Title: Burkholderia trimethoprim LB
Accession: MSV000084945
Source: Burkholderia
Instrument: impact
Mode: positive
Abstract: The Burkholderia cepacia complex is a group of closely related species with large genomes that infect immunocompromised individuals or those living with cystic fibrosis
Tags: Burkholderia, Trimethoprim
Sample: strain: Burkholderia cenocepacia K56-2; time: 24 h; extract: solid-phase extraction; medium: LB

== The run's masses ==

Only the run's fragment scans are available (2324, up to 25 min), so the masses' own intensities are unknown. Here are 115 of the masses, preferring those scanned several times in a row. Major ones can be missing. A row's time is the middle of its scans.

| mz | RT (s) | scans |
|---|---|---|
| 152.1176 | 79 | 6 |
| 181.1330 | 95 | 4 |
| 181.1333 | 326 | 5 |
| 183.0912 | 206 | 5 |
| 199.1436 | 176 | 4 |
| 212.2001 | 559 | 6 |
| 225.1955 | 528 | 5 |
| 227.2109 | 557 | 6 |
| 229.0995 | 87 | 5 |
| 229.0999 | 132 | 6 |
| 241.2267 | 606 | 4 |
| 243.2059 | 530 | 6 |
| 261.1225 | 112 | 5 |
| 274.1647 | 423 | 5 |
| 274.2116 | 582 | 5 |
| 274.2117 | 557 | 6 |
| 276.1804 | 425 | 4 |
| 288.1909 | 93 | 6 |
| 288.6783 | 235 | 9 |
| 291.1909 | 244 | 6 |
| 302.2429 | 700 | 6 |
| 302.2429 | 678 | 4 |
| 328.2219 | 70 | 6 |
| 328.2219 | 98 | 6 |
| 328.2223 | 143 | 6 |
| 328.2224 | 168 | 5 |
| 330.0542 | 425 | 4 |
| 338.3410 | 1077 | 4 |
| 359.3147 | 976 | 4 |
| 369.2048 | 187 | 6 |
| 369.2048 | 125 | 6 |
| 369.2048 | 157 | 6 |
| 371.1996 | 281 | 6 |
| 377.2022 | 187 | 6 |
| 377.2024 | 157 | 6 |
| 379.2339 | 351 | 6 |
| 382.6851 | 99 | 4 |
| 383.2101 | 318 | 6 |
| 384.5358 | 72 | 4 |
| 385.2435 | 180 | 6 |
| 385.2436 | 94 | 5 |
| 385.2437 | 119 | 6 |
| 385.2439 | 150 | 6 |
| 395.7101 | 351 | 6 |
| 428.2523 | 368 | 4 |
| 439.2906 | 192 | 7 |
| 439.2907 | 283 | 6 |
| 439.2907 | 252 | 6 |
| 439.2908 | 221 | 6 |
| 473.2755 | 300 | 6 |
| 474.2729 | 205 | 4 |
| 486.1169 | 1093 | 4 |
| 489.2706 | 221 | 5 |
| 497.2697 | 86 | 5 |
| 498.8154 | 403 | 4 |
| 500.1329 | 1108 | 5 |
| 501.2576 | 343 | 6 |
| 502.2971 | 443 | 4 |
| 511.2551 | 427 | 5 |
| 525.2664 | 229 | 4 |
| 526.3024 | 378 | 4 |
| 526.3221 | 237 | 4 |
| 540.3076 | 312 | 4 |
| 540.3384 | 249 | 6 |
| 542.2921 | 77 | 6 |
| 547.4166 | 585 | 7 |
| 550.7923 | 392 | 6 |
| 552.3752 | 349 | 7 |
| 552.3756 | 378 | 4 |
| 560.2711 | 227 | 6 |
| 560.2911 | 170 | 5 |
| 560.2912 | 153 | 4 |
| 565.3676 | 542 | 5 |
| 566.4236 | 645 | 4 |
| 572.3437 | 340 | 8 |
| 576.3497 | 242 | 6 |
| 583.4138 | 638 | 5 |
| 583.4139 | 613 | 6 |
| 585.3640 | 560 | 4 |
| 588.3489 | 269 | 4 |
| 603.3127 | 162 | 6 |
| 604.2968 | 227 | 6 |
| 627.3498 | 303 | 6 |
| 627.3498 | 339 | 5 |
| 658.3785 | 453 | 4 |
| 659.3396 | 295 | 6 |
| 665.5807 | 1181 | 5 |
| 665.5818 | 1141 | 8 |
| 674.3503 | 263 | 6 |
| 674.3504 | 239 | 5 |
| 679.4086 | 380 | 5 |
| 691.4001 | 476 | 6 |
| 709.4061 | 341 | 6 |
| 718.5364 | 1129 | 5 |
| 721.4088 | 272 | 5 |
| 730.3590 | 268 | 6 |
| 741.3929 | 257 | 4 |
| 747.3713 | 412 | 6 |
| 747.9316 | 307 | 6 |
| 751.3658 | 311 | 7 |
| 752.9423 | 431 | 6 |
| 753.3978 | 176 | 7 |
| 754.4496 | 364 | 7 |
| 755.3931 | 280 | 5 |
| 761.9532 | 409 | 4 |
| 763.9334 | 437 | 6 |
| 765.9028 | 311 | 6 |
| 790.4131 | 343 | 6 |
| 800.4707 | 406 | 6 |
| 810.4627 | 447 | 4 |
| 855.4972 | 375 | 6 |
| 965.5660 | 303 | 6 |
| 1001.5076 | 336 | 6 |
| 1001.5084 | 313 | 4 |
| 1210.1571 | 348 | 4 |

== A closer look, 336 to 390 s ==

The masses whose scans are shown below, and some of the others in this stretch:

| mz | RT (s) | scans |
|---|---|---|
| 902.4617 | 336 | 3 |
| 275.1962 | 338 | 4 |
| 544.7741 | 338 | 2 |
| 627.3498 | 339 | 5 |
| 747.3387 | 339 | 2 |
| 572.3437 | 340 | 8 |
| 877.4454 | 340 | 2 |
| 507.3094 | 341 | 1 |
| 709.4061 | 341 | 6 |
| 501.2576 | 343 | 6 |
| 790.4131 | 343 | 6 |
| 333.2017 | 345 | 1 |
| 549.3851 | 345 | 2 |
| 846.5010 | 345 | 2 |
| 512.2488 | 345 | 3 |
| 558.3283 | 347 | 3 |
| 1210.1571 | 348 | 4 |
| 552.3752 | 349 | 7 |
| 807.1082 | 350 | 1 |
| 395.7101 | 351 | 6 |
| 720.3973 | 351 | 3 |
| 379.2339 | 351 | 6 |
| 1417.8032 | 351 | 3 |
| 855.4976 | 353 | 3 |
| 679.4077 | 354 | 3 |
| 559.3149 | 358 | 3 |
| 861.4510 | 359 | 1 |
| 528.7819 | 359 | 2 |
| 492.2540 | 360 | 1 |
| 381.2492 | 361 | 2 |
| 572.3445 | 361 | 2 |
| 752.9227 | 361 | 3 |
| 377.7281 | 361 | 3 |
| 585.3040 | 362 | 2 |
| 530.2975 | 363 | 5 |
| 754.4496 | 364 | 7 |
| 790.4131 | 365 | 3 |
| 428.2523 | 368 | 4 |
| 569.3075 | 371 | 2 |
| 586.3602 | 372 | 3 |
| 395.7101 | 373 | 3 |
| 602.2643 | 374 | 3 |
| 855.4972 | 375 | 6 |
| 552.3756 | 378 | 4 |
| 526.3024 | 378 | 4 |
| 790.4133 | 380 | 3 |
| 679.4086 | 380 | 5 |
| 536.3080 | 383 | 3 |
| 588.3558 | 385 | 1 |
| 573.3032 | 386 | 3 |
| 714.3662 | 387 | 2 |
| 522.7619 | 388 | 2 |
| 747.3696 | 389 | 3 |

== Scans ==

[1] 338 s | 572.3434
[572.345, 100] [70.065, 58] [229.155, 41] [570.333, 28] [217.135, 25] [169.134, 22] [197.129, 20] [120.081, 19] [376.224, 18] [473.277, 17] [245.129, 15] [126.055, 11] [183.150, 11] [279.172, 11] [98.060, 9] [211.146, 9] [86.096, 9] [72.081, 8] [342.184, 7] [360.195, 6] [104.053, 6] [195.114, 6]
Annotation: [M+H]+ of C30H45N5O6; a weak lead is CC(C)CC(NC(=O)C(Cc1ccccc1)NC(=O)C1CCCN1C(=O)C1CCCN1C(=O)C(N)C(C)C)C(=O)O or something close to it. Confidence 0.59.
Fragment ions: 70.065 C4H8N+; 72.081 C4H10N+; 86.096 C5H12N+; 98.060 C5H8NO+; 120.081 C8H10N+; 126.055 C6H8NO2+; 169.134 C9H17N2O+; 197.129 C10H17N2O2+; 245.129 C14H17N2O2+; 279.172 C18H21N3+•; 572.345 C30H46N5O6+ precursor

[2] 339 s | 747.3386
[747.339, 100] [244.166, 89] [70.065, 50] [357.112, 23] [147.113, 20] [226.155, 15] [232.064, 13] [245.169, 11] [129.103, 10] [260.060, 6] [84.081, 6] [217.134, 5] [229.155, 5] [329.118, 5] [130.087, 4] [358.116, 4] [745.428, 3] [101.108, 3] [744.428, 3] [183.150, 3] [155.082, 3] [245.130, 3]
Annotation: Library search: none. No formula scored well. Fragments with one fitting formula: 147.113 C6H15N2O2+, 129.103 C6H13N2O+, 84.081 C5H10N+, 70.065 C4H8N+. Possible markers: 70.065 (proline immonium).

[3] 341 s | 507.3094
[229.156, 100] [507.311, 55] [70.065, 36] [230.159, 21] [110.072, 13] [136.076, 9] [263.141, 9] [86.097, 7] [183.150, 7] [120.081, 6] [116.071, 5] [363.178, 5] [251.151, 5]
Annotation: Best ion formula, uncertain: C26H41N4O6+. The selected precursor is its M+2 isotope peak.

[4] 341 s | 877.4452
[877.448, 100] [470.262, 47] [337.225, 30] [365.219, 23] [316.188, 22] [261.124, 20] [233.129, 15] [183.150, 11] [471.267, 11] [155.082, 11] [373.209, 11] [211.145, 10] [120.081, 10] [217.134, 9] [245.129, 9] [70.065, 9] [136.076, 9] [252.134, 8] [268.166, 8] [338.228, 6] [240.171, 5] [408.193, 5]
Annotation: C44H61N8O11+; most likely C44H60N8O11 as [M+H]+. No structure assigned. Confidence 0.73.
Fragment ions: 70.065 C4H8N+; 120.081 C8H10N+; 136.076 C8H10NO+; 155.082 C7H11N2O2+; 233.129 C13H17N2O2+; 252.134 C12H18N3O3+; 268.166 C15H24O4+•; 373.209 C17H25N8O2+; 877.448 C44H61N8O11+ precursor

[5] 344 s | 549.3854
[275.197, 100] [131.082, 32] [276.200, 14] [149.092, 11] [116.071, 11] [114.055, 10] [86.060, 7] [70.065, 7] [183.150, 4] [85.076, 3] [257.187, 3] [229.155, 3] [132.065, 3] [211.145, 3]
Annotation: The ion is C26H53N4O8+. Confidence 0.98.
Fragment ions: 70.065 C4H8N+; 86.060 C4H8NO+; 114.055 C5H8NO2+; 116.071 C5H10NO2+; 131.082 C5H11N2O2+; 149.092 C5H13N2O3+; 275.197 C13H27N2O4+

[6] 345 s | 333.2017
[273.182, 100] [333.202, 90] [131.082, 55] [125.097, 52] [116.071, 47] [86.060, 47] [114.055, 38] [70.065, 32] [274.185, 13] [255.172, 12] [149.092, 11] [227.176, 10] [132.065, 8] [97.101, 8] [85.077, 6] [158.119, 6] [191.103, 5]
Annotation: C15H29N2O6+; most likely C15H28N2O6 as [M+H]+. No structure assigned. Confidence 0.98. Class: Carboxylic acids and derivatives.
Fragment ions: 70.065 C4H8N+; 85.077 C4H9N2+; 86.060 C4H8NO+; 97.101 C7H13+; 114.055 C5H8NO2+; 116.071 C5H10NO2+; 125.097 C8H13O+; 131.082 C5H11N2O2+; 132.065 C5H10NO3+; 149.092 C5H13N2O3+; 191.103 C7H15N2O4+; 333.202 C15H29N2O6+ precursor

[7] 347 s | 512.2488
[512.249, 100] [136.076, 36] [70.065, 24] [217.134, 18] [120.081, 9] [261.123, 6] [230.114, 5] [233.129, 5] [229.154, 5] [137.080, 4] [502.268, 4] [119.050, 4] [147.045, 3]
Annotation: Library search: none. No formula scored well. Fragments with one fitting formula: 136.076 C8H10NO+, 120.081 C8H10N+, 70.065 C4H8N+. Possible markers: 136.076 (tyrosine immonium), 120.081 (phenylalanine immonium), 70.065 (proline immonium).

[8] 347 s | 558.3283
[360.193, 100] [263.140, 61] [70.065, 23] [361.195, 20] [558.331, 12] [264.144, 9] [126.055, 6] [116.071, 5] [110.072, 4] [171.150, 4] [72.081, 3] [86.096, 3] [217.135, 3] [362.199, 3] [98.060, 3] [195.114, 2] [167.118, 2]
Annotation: Likely CC(C)C(N)C(=O)NC(C(=O)N1CCCC1C(=O)N1CCCC1C(=O)NC(Cc1ccccc1)C(=O)O)C(C)C or a close isomer (C29H43N5O6, [M+H]+). Confidence 0.79.
Fragment ions: 70.065 C4H8N+; 116.071 C5H10NO2+; 126.055 C6H8NO2+; 263.140 C14H19N2O3+; 558.331 C29H44N5O6+ precursor

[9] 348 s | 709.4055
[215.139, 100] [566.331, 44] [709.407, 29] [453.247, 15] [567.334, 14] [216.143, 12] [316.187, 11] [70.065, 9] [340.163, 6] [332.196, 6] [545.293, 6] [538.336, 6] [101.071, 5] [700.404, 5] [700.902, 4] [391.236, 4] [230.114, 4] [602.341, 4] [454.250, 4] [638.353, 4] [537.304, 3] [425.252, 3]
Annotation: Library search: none. No formula scored well. Fragments with one fitting formula: 101.071 C4H9N2O+, 70.065 C4H8N+.

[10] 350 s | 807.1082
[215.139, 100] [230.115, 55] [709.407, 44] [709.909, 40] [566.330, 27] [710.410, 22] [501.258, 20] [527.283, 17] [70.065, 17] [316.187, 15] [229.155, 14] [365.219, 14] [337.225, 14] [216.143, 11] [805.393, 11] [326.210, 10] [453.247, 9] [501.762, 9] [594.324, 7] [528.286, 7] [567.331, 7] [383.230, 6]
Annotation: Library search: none. No formula scored well. Fragments with one fitting formula: 70.065 C4H8N+. Possible markers: 70.065 (proline immonium).

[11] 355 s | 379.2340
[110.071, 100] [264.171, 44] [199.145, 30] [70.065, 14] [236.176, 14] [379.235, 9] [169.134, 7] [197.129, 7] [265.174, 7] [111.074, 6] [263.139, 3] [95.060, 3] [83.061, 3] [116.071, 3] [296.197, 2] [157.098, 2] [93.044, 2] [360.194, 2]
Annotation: C19H31N4O4+; most likely C19H30N4O4 as [M+H]+. No structure assigned. Confidence 0.83. Class: Carboxylic acids and derivatives.
Fragment ions: 70.065 C4H8N+; 110.071 C5H8N3+; 169.134 C9H17N2O+; 197.129 C10H17N2O2+; 236.176 C13H22N3O+; 264.171 C16H24O3+•; 379.235 C19H31N4O4+ precursor
Candidates for C19H30N4O4 [M+H]+, with the chance of each: CCCCCCCC(=O)NC(Cc1cnc[nH]1)C(=O)N1CCCC1C(=O)O (in silico): 0.19; other: 0.81

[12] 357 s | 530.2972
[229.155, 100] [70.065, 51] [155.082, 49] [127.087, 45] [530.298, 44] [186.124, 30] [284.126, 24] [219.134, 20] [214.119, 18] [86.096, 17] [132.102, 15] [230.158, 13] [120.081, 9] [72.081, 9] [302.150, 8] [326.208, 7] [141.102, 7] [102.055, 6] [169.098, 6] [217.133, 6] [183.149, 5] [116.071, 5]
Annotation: [M+H]+ of C27H39N5O6; a weak lead is CCC(C)C(NC(=O)C1CCCN1C(=O)C(Cc1ccccc1)NC(=O)C1CCCN1C(=O)CN)C(=O)O or something close to it. Confidence 0.52.
Fragment ions: 70.065 C4H8N+; 72.081 C4H10N+; 86.096 C5H12N+; 102.055 C4H8NO2+; 116.071 C5H10NO2+; 120.081 C8H10N+; 127.087 C6H11N2O+; 132.102 C6H14NO2+; 141.102 C7H13N2O+; 155.082 C7H11N2O2+; 183.149 C10H19N2O+; 186.124 C8H16N3O2+; 214.119 C9H16N3O3+; 217.133 C13H17N2O+; 219.134 C9H19N2O4+; 229.155 C11H21N2O3+; 302.150 C16H20N3O3+; 326.208 C16H28N3O4+; 530.298 C27H40N5O6+ precursor
Candidates for C27H39N5O6 [M+H]+, with the chance of each: CCC(C)C(NC(=O)C1CCCN1C(=O)C(Cc1ccccc1)NC(=O)C1CCCN1C(=O)CN)C(=O)O: 0.41; CC(C)CC(NC(=O)C1CCCN1C(=O)C(Cc1ccccc1)NC(=O)C1CCCN1C(=O)CN)C(=O)O: 0.18; other: 0.41

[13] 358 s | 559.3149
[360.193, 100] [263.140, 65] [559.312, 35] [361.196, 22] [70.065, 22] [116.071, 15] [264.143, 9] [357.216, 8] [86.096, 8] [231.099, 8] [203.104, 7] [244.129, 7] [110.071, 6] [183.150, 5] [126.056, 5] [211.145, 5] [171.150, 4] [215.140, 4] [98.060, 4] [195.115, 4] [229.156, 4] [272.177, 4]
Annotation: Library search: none. No formula scored well. Fragments with one fitting formula: 116.071 C5H10NO2+, 110.071 C5H8N3+, 86.096 C5H12N+, 70.065 C4H8N+. Possible markers: 70.065 (proline immonium).

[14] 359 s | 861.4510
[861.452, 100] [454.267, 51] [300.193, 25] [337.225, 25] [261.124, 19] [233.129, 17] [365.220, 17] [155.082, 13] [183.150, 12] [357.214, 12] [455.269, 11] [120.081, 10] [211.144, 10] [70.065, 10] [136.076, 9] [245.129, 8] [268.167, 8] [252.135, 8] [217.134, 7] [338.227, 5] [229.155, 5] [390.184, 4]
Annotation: Best ion formula, uncertain: C44H61N8O10+. Confidence 0.67.
Fragment ions: 70.065 C4H8N+; 120.081 C8H10N+; 136.076 C8H10NO+; 155.082 C7H11N2O2+; 211.144 C11H19N2O2+; 229.155 C11H21N2O3+; 233.129 C13H17N2O2+; 245.129 C14H17N2O2+; 252.135 C12H18N3O3+; 300.193 C15H22N7+; 365.220 C19H25N8+; 861.452 C44H61N8O10+ precursor

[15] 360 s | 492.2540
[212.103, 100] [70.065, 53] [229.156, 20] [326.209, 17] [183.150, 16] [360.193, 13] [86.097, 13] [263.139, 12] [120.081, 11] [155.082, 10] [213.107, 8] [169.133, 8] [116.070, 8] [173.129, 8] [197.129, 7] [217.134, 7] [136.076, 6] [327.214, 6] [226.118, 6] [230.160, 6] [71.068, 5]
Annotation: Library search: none. No formula scored well. Fragments with one fitting formula: 169.133 C9H17N2O+, 155.082 C7H11N2O2+, 120.081 C8H10N+, 116.070 C5H10NO2+, 86.097 C5H12N+, 70.065 C4H8N+. Possible markers: 70.065 (proline immonium).

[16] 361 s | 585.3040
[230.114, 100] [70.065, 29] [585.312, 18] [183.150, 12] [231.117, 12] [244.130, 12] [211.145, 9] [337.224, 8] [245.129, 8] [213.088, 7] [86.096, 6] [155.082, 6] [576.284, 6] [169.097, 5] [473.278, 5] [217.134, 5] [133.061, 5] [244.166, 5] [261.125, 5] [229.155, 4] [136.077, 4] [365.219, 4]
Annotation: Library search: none. No formula scored well. Fragments with one fitting formula: 169.097 C8H13N2O2+, 155.082 C7H11N2O2+, 86.096 C5H12N+, 70.065 C4H8N+. Possible markers: 70.065 (proline immonium).

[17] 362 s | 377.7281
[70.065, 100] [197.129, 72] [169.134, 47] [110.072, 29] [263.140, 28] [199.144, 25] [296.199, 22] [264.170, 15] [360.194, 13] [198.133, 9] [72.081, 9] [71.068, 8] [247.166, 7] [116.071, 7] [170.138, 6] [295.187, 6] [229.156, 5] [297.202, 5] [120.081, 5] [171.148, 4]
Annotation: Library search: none. No formula scored well. Fragments with one fitting formula: 169.134 C9H17N2O+, 120.081 C8H10N+, 116.071 C5H10NO2+, 72.081 C4H10N+, 70.065 C4H8N+. Possible markers: 70.065 (proline immonium).

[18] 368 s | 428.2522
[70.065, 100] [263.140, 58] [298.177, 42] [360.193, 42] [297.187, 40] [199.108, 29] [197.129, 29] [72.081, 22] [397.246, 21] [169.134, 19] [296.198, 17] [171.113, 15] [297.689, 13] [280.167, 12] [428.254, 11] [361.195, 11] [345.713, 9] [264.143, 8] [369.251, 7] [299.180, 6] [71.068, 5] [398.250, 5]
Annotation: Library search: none. No formula scored well. Fragments with one fitting formula: 169.134 C9H17N2O+, 72.081 C4H10N+, 70.065 C4H8N+. Possible markers: 70.065 (proline immonium).

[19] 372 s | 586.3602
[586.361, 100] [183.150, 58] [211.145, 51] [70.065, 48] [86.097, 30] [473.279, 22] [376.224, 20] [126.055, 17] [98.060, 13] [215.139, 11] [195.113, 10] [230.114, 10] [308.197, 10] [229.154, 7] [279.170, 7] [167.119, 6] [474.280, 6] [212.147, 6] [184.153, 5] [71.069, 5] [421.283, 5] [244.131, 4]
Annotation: [M+H]+ of C31H47N5O6; a weak lead is CC(C)CC(N)C(=O)NC(CC(C)C)C(=O)N1CCCC1C(=O)N1CCCC1C(=O)NC(Cc1ccccc1)C(=O)O or something close to it. Confidence 0.52. Class: Polypeptides.
Fragment ions: 70.065 C4H8N+; 86.097 C5H12N+; 98.060 C5H8NO+; 126.055 C6H8NO2+; 183.150 C10H19N2O+; 195.113 C10H15N2O2+; 215.139 C10H19N2O3+; 229.154 C11H21N2O3+; 279.170 C15H23N2O3+; 308.197 C16H26N3O3+; 421.283 C27H37N2O2+; 473.279 C30H37N2O3+; 586.361 C31H48N5O6+ precursor

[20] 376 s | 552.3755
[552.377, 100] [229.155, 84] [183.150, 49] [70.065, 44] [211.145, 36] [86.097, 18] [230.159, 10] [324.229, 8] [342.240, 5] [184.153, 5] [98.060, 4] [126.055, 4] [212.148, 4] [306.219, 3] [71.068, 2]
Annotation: C28H50N5O6+; most likely C28H49N5O6 as [M+H]+. No structure assigned. Confidence 0.97.
Fragment ions: 70.065 C4H8N+; 86.097 C5H12N+; 98.060 C5H8NO+; 126.055 C6H8NO2+; 183.150 C10H19N2O+; 211.145 C11H19N2O2+; 552.377 C28H50N5O6+ precursor
Candidates for C28H49N5O6 [M+H]+, with the chance of each: CC(C)CC(N)C(=O)N1CCCC1C(=O)NC(CC(C)C)C(=O)N1CCCC1C(=O)NC(CC(C)C)C(=O)O: 0.33; CCC(C)C(N)C(=O)N1CCCC1C(=O)NC(C(=O)N1CCCC1C(=O)NC(C(=O)O)C(C)CC)C(C)CC (in silico): 0.10; other: 0.57

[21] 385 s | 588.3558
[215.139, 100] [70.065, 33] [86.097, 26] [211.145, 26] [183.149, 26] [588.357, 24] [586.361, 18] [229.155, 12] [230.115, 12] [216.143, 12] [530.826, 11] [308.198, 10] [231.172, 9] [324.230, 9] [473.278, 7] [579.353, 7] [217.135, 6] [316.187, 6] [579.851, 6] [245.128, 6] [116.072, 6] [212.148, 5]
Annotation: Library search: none. No formula scored well. Fragments with one fitting formula: 86.097 C5H12N+, 70.065 C4H8N+. Possible markers: 86.097 (leucine or isoleucine immonium), 70.065 (proline immonium).

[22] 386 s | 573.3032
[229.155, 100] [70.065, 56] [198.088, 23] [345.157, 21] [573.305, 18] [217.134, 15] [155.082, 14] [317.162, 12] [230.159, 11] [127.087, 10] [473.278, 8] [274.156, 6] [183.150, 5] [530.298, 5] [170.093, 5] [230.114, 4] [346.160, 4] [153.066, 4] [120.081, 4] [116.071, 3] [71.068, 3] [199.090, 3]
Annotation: C28H41N6O7+; most likely C28H40N6O7 as [M+H]+. No structure assigned. Confidence 0.97.
Fragment ions: 70.065 C4H8N+; 120.081 C8H10N+; 127.087 C6H11N2O+; 153.066 C7H9N2O2+; 155.082 C7H11N2O2+; 230.114 C9H16N3O4+; 345.157 C19H23NO5+•; 530.298 C27H40N5O6+; 573.305 C28H41N6O7+ precursor

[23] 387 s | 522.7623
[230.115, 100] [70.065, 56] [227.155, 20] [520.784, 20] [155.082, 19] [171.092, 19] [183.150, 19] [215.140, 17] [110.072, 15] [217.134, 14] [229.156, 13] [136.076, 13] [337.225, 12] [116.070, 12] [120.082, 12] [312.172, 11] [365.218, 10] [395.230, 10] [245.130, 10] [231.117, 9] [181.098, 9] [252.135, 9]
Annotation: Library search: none. No formula scored well. Fragments with one fitting formula: 171.092 C11H11N2+, 155.082 C7H11N2O2+, 136.076 C8H10NO+, 116.070 C5H10NO2+, 70.065 C4H8N+. Possible markers: 70.065 (proline immonium).

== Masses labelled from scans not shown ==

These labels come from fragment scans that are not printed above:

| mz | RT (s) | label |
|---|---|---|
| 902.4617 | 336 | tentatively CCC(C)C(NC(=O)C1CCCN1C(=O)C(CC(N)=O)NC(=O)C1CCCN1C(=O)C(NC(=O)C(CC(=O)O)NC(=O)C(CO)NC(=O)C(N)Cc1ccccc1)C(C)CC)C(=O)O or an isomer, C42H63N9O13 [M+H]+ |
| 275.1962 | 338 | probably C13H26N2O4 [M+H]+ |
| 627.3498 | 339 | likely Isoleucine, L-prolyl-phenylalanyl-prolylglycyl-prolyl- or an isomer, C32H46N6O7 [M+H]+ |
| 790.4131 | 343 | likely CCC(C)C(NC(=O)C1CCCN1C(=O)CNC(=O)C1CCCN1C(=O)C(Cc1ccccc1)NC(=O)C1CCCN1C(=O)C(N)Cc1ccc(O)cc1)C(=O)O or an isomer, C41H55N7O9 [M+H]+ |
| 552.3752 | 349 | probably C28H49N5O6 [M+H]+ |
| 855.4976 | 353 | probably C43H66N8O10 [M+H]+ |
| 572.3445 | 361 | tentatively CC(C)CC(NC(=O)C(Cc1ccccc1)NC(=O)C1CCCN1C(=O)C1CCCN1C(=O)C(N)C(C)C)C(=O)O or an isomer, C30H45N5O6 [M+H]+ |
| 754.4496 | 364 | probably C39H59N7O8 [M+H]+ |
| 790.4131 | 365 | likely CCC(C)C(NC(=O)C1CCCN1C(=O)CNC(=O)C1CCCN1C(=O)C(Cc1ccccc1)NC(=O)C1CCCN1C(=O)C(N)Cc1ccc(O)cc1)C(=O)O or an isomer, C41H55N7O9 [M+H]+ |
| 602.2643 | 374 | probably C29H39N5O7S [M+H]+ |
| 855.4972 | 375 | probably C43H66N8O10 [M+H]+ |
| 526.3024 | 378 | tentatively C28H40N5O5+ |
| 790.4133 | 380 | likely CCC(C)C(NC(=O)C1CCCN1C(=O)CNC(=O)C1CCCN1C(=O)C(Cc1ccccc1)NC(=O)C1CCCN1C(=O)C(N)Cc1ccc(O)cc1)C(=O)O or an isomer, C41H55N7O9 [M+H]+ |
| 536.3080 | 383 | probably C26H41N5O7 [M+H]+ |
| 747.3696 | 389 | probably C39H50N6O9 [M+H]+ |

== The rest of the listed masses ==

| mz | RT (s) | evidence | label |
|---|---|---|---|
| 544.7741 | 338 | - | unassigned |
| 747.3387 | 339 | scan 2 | unassigned |
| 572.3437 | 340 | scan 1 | tentatively CC(C)CC(NC(=O)C(Cc1ccccc1)NC(=O)C1CCCN1C(=O)C1CCCN1C(=O)C(N)C(C)C)C(=O)O or an isomer, C30H45N5O6 [M+H]+ |
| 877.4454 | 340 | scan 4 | probably C44H60N8O11 [M+H]+ |
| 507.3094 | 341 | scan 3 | perhaps an isotope peak of C26H41N4O6+ |
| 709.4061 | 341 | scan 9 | unassigned |
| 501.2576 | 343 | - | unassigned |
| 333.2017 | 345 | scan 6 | probably C15H28N2O6 [M+H]+ |
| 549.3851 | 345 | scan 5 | C26H53N4O8+ |
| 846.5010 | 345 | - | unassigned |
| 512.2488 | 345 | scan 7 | unassigned |
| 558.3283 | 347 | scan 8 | likely CC(C)C(N)C(=O)NC(C(=O)N1CCCC1C(=O)N1CCCC1C(=O)NC(Cc1ccccc1)C(=O)O)C(C)C or an isomer, C29H43N5O6 [M+H]+ |
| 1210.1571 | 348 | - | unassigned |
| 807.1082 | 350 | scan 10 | unassigned |
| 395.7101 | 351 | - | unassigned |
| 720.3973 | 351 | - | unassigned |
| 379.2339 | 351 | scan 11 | probably C19H30N4O4 [M+H]+ |
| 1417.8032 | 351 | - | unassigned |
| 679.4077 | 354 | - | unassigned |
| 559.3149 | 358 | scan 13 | unassigned |
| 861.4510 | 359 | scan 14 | tentatively C44H61N8O10+ |
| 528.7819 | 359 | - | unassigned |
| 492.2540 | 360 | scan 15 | unassigned |
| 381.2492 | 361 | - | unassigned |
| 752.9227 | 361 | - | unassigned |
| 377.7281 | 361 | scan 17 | unassigned |
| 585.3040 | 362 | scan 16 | unassigned |
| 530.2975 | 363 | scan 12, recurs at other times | tentatively CCC(C)C(NC(=O)C1CCCN1C(=O)C(Cc1ccccc1)NC(=O)C1CCCN1C(=O)CN)C(=O)O or an isomer, C27H39N5O6 [M+H]+ (perhaps background, or a peak's tail) |
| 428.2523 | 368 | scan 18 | unassigned |
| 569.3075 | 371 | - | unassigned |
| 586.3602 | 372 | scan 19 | tentatively CC(C)CC(N)C(=O)NC(CC(C)C)C(=O)N1CCCC1C(=O)N1CCCC1C(=O)NC(Cc1ccccc1)C(=O)O or an isomer, C31H47N5O6 [M+H]+ |
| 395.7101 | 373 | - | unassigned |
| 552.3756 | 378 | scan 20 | probably C28H49N5O6 [M+H]+ |
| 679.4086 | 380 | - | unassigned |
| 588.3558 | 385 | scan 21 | unassigned |
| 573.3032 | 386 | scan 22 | probably C28H40N6O7 [M+H]+ |
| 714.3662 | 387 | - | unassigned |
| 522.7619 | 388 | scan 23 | unassigned |